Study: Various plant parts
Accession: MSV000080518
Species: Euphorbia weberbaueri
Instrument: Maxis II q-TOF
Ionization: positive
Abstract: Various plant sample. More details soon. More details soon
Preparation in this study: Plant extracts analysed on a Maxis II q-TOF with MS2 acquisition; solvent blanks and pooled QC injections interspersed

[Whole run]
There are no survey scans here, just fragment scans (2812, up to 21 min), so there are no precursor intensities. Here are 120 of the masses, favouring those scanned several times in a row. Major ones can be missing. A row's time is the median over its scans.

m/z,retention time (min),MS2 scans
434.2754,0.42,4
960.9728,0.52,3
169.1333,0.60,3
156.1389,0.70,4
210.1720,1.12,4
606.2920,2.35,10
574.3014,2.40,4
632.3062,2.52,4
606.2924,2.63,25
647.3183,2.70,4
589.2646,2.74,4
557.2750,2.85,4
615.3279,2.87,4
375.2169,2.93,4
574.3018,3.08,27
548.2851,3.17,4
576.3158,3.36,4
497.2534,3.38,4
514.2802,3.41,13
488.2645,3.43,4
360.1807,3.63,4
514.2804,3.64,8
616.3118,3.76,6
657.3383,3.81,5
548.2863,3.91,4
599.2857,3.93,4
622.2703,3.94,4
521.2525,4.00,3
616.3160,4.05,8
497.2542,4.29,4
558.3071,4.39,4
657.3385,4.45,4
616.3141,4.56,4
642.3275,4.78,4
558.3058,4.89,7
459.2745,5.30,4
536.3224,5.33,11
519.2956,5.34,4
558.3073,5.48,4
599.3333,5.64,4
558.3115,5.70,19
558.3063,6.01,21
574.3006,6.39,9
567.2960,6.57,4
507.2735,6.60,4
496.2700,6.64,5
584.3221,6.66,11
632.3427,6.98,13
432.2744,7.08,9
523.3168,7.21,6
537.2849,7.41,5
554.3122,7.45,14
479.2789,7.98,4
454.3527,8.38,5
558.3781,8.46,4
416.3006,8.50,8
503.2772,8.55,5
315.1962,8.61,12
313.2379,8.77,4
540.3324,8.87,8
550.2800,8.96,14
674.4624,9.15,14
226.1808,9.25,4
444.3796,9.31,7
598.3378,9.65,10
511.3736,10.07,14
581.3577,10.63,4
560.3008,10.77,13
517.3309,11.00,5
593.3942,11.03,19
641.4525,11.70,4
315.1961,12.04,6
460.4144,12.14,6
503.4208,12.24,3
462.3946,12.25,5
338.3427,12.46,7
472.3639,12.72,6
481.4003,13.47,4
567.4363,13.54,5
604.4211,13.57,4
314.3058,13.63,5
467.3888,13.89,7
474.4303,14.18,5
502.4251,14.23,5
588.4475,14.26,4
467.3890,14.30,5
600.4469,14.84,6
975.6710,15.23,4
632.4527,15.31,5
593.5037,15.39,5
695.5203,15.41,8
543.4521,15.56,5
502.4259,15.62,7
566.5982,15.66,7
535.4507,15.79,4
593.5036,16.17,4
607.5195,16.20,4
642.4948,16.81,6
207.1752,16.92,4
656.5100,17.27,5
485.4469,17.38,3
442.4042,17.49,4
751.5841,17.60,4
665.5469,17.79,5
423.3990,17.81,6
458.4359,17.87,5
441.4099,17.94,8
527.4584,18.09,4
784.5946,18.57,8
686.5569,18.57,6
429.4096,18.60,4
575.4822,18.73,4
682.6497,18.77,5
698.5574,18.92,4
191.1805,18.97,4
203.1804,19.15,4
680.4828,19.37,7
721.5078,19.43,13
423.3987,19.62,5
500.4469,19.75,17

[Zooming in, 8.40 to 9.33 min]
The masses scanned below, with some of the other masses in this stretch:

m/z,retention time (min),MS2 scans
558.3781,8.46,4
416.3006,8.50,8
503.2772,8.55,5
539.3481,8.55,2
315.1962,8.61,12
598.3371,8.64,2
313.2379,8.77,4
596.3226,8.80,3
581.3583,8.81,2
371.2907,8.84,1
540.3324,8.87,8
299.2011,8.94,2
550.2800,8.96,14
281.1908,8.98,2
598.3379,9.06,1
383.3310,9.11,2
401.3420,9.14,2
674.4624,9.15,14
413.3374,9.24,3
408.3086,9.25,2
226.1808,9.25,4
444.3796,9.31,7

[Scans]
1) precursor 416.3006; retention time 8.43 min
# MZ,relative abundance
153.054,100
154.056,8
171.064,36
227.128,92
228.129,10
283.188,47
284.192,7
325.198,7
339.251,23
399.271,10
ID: Neutral losses: NH3 to 399.271. Ion C22H42NO6+, likely [M+NH4]+ of C22H38O6; structure open. Confidence 0.81.

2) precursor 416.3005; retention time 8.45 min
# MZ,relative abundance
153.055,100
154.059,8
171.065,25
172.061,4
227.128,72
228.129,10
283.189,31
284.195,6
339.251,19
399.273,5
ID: Ion C22H42NO6+, likely [M+NH4]+ of C22H38O6; structure open. Confidence 0.81.

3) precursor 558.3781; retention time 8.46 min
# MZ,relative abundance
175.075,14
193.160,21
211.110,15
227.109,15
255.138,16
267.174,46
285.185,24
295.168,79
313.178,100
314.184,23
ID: Formula candidates: C33H52NO6+, score 0.61. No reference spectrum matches.

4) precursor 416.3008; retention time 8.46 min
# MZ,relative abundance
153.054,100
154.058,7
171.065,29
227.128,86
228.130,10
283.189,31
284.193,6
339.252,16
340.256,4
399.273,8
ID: Ion C22H42NO6+, likely [M+NH4]+ of C22H38O6; structure open. Confidence 0.81.

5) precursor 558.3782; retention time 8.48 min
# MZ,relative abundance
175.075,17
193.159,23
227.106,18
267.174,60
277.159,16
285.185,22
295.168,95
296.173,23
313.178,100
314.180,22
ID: Formula candidates: C33H52NO6+, score 0.65. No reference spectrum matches.

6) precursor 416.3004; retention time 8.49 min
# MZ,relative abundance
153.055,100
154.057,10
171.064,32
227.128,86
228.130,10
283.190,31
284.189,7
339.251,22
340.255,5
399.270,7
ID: Ion C22H42NO6+, likely [M+NH4]+ of C22H38O6; structure open. Confidence 0.81.

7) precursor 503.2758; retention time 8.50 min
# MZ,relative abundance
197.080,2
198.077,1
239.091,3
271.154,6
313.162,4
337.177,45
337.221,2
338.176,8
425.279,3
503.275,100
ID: Best ion formula, uncertain: C30H40NaO5+. A better scan would help confirm this. Confidence 0.73.

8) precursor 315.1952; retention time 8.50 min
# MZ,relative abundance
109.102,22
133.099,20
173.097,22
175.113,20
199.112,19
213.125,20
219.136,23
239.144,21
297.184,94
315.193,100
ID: Composition C20H27O3+; not identified further. Confidence 0.98.

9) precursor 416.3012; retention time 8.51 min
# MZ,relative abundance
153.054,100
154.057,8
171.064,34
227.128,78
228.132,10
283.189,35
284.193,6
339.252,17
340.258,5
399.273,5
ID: Ion C22H42NO6+, likely [M+NH4]+ of C22H38O6; structure open. Confidence 0.81.

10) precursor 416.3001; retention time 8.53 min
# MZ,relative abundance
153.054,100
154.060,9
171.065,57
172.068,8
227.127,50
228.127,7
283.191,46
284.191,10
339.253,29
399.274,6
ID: Ion C22H42NO6+, likely [M+NH4]+ of C22H38O6; structure open. Confidence 0.81.

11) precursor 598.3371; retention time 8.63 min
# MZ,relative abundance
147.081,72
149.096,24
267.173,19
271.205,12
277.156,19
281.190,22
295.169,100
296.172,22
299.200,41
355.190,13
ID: Ion C34H48NO8+, likely [M+NH4]+ of C34H44O8; structure open. A better scan would help confirm this. Confidence 0.80.

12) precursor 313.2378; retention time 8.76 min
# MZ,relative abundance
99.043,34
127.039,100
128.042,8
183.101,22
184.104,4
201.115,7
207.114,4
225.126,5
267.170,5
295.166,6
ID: Ion C18H33O4+, likely [M+H]+ of C18H32O4; structure open. Confidence 0.95.

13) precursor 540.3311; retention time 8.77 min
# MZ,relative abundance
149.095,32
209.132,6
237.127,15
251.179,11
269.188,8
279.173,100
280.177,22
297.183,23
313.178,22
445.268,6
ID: Ion C32H46NO6+, likely [M+NH4]+ of C32H42O6; structure open. Confidence 0.92. Class: Prenol lipids. A better scan would help confirm this.

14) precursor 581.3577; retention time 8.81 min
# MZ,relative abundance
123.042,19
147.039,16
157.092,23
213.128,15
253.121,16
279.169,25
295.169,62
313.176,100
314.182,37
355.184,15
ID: Composition C34H49N2O6+; not identified further. This ion alone may not settle the call. Confidence 0.96.

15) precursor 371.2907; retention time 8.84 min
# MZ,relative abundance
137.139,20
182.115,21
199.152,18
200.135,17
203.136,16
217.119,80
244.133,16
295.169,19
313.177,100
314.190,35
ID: Composition C20H39N2O4+; not identified further. A better scan would help confirm this. Much of the strong signal is not assigned to this ion.

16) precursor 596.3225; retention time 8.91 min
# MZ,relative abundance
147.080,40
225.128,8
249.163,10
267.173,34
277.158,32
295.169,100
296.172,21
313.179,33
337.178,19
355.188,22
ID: Formula candidates: C34H46NO8+, score 0.15. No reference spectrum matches.

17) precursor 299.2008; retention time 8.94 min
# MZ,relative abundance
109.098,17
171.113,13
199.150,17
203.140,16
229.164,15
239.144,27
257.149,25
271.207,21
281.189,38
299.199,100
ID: Neutral losses: H2O to 281.189, CO to 271.207. Best ion formula, uncertain: C20H27O2+. Confidence 0.88.

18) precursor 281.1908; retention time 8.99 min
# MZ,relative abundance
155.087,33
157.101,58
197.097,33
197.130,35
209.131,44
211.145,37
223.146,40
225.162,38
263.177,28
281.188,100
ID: Composition C20H25O+; not identified further. Confidence 0.99.

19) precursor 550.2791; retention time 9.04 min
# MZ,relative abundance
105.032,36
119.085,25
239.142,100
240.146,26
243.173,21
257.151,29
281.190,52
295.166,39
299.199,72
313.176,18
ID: Ion C32H40NO7+, likely [M+NH4]+ of C32H36O7; structure open. Confidence 0.76.

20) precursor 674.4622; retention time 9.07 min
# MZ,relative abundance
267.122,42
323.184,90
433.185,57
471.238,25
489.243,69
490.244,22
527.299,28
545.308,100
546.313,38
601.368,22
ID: Ion C39H64NO8+, likely [M+NH4]+ of C39H60O8; structure open. Confidence 0.92. Class: Benzene and substituted derivatives.
Ranked candidates for C39H60O8 [M+NH4]+:
  CC(C)(C)c1cc(CCC(=O)OCC(CO)(CO)COC(=O)CCc2cc(C(C)(C)C)c(O)c(C(C)(C)C)c2)cc(C(C)(C)C)c1O 54%
  something else 46%

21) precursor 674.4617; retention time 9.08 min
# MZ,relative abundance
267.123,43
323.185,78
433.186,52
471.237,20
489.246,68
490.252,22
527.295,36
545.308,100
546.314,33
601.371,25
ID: Ion C39H64NO8+, likely [M+NH4]+ of C39H60O8; structure open. Confidence 0.92. Class: Benzene and substituted derivatives.
Ranked candidates for C39H60O8 [M+NH4]+:
  CC(C)(C)c1cc(CCC(=O)OCC(CO)(CO)COC(=O)CCc2cc(C(C)(C)C)c(O)c(C(C)(C)C)c2)cc(C(C)(C)C)c1O 54%
  something else 46%

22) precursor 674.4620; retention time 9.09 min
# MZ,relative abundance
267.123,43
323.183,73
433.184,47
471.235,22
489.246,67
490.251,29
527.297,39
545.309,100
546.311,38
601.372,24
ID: Composition C39H64NO8+; not identified further. Confidence 0.94. Class: Benzene and substituted derivatives.

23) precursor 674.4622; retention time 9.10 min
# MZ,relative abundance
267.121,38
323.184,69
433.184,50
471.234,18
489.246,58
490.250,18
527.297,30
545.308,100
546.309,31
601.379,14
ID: Ion C39H64NO8+, likely [M+NH4]+ of C39H60O8; structure open. Confidence 0.92. Class: Benzene and substituted derivatives.
Ranked candidates for C39H60O8 [M+NH4]+:
  CC(C)(C)c1cc(CCC(=O)OCC(CO)(CO)COC(=O)CCc2cc(C(C)(C)C)c(O)c(C(C)(C)C)c2)cc(C(C)(C)C)c1O 54%
  something else 46%

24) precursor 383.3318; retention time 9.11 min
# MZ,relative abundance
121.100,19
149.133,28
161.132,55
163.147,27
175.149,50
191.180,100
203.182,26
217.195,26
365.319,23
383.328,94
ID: Composition C27H43O+; not identified further. Confidence 0.99.

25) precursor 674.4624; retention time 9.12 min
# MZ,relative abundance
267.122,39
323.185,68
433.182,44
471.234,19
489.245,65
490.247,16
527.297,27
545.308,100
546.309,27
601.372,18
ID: Ion C39H64NO8+, likely [M+NH4]+ of C39H60O8; structure open. Confidence 0.92. Class: Benzene and substituted derivatives.
Ranked candidates for C39H60O8 [M+NH4]+:
  CC(C)(C)c1cc(CCC(=O)OCC(CO)(CO)COC(=O)CCc2cc(C(C)(C)C)c(O)c(C(C)(C)C)c2)cc(C(C)(C)C)c1O 54%
  something else 46%

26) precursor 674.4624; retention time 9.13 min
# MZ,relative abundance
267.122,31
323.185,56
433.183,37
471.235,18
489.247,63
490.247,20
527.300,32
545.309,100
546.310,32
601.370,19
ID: Ion C39H64NO8+, likely [M+NH4]+ of C39H60O8; structure open. Confidence 0.92. Class: Benzene and substituted derivatives.
Ranked candidates for C39H60O8 [M+NH4]+:
  CC(C)(C)c1cc(CCC(=O)OCC(CO)(CO)COC(=O)CCc2cc(C(C)(C)C)c(O)c(C(C)(C)C)c2)cc(C(C)(C)C)c1O 54%
  something else 46%

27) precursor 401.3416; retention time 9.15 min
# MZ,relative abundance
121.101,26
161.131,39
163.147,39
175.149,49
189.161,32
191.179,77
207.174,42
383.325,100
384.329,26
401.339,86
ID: Ion C27H45O2+, likely [M+H]+ of C27H44O2; structure open. Confidence 0.80.
Ranked candidates for C27H44O2 [M+H]+:
  CC1(C)C(O)CCC2(C)C1CCC1(C)C2CCC2C1(C)CCC1(C)CCC3OC321 10%
  CC12CCC(=O)C1C1CCC3C4(C)CCC(O)C(C)(C)C4CCC3(C)C1(C)CC2 9%
  something else 81%

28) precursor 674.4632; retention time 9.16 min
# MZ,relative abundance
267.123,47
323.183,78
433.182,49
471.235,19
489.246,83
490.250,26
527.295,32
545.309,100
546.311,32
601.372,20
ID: Ion C39H64NO8+, likely [M+NH4]+ of C39H60O8; structure open. Confidence 0.92. Class: Benzene and substituted derivatives.
Ranked candidates for C39H60O8 [M+NH4]+:
  CC(C)(C)c1cc(CCC(=O)OCC(CO)(CO)COC(=O)CCc2cc(C(C)(C)C)c(O)c(C(C)(C)C)c2)cc(C(C)(C)C)c1O 54%
  something else 46%

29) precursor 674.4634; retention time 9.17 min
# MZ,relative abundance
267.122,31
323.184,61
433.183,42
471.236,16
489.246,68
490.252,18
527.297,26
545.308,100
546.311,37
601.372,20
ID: Composition C39H64NO8+; not identified further. Confidence 0.94. Class: Benzene and substituted derivatives.

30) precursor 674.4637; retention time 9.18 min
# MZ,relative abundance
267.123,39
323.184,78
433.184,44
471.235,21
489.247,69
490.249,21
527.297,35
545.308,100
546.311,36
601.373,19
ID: Composition C39H64NO8+; not identified further. Confidence 0.94. Class: Benzene and substituted derivatives.

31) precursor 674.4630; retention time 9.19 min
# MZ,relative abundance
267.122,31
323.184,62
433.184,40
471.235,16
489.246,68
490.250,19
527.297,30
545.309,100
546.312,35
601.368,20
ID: Ion C39H64NO8+, likely [M+NH4]+ of C39H60O8; structure open. Confidence 0.92. Class: Benzene and substituted derivatives.
Ranked candidates for C39H60O8 [M+NH4]+:
  CC(C)(C)c1cc(CCC(=O)OCC(CO)(CO)COC(=O)CCc2cc(C(C)(C)C)c(O)c(C(C)(C)C)c2)cc(C(C)(C)C)c1O 54%
  something else 46%

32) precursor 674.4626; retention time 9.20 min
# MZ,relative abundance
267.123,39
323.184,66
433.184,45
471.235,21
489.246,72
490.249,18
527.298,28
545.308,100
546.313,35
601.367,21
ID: Ion C39H64NO8+, likely [M+NH4]+ of C39H60O8; structure open. Confidence 0.92. Class: Benzene and substituted derivatives.
Ranked candidates for C39H60O8 [M+NH4]+:
  CC(C)(C)c1cc(CCC(=O)OCC(CO)(CO)COC(=O)CCc2cc(C(C)(C)C)c(O)c(C(C)(C)C)c2)cc(C(C)(C)C)c1O 54%
  something else 46%

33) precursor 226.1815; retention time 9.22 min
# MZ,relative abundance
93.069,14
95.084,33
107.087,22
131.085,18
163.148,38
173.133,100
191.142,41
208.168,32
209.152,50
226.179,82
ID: Composition C13H24NO2+; not identified further. Confidence 1.00.

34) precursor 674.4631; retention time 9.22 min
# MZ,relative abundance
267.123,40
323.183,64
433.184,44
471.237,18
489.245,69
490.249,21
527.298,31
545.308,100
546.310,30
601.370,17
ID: Ion C39H64NO8+, likely [M+NH4]+ of C39H60O8; structure open. Confidence 0.92. Class: Benzene and substituted derivatives.
Ranked candidates for C39H60O8 [M+NH4]+:
  CC(C)(C)c1cc(CCC(=O)OCC(CO)(CO)COC(=O)CCc2cc(C(C)(C)C)c(O)c(C(C)(C)C)c2)cc(C(C)(C)C)c1O 54%
  something else 46%

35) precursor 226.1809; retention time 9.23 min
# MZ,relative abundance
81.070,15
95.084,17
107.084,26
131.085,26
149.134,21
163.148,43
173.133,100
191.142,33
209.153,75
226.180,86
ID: Composition C13H24NO2+; not identified further. Confidence 1.00.

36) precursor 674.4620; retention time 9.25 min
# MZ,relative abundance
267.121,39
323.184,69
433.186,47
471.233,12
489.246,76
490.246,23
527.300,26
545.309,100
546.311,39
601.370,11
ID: Composition C39H64NO8+; not identified further. Confidence 0.94. Class: Benzene and substituted derivatives.

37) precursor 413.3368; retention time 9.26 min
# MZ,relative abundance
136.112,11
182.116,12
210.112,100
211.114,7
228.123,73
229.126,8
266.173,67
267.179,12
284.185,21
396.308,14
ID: Neutral losses: NH3 to 396.308. Ion C23H45N2O4+, likely [M+NH4]+ of C23H41NO4; structure open. Confidence 0.81.

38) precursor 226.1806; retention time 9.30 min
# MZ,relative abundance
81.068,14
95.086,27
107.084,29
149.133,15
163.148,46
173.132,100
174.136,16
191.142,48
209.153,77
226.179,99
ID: Composition C13H24NO2+; not identified further. Confidence 1.00.

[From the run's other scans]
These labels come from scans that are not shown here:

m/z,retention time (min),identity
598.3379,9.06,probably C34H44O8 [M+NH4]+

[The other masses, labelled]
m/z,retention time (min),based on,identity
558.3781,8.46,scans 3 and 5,no label
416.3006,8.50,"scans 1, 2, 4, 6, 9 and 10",probably C22H38O6 [M+NH4]+
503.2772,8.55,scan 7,tentatively C30H40NaO5+
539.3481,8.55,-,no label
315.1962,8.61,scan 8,C20H27O3+
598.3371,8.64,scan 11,probably C34H44O8 [M+NH4]+
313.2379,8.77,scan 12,probably C18H32O4 [M+H]+
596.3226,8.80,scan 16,no label
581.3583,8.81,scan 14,probably C34H49N2O6+
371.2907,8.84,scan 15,probably C20H39N2O4+ (the spectrum may be mixed)
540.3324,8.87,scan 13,probably C32H42O6 [M+NH4]+
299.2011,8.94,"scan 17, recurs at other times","tentatively C20H27O2+ (perhaps background, or a peak's tail)"
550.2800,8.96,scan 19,probably C32H36O7 [M+NH4]+
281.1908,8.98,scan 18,C20H25O+
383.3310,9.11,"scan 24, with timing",probably [M+H-H2O]+ of the molecule that gives 401.3420 (C27H44O2)
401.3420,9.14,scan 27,probably C27H44O2 [M+H]+
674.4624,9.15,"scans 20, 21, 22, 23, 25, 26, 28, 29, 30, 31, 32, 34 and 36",probably C39H60O8 [M+NH4]+
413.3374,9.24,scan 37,probably C23H41NO4 [M+NH4]+
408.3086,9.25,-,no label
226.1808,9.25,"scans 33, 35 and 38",C13H24NO2+
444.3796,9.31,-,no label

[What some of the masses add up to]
- At 9.14 min, 2 masses probably come from one molecule, C27H44O2: 401.3420 [M+H]+ and 383.3310 [M+H-H2O]+.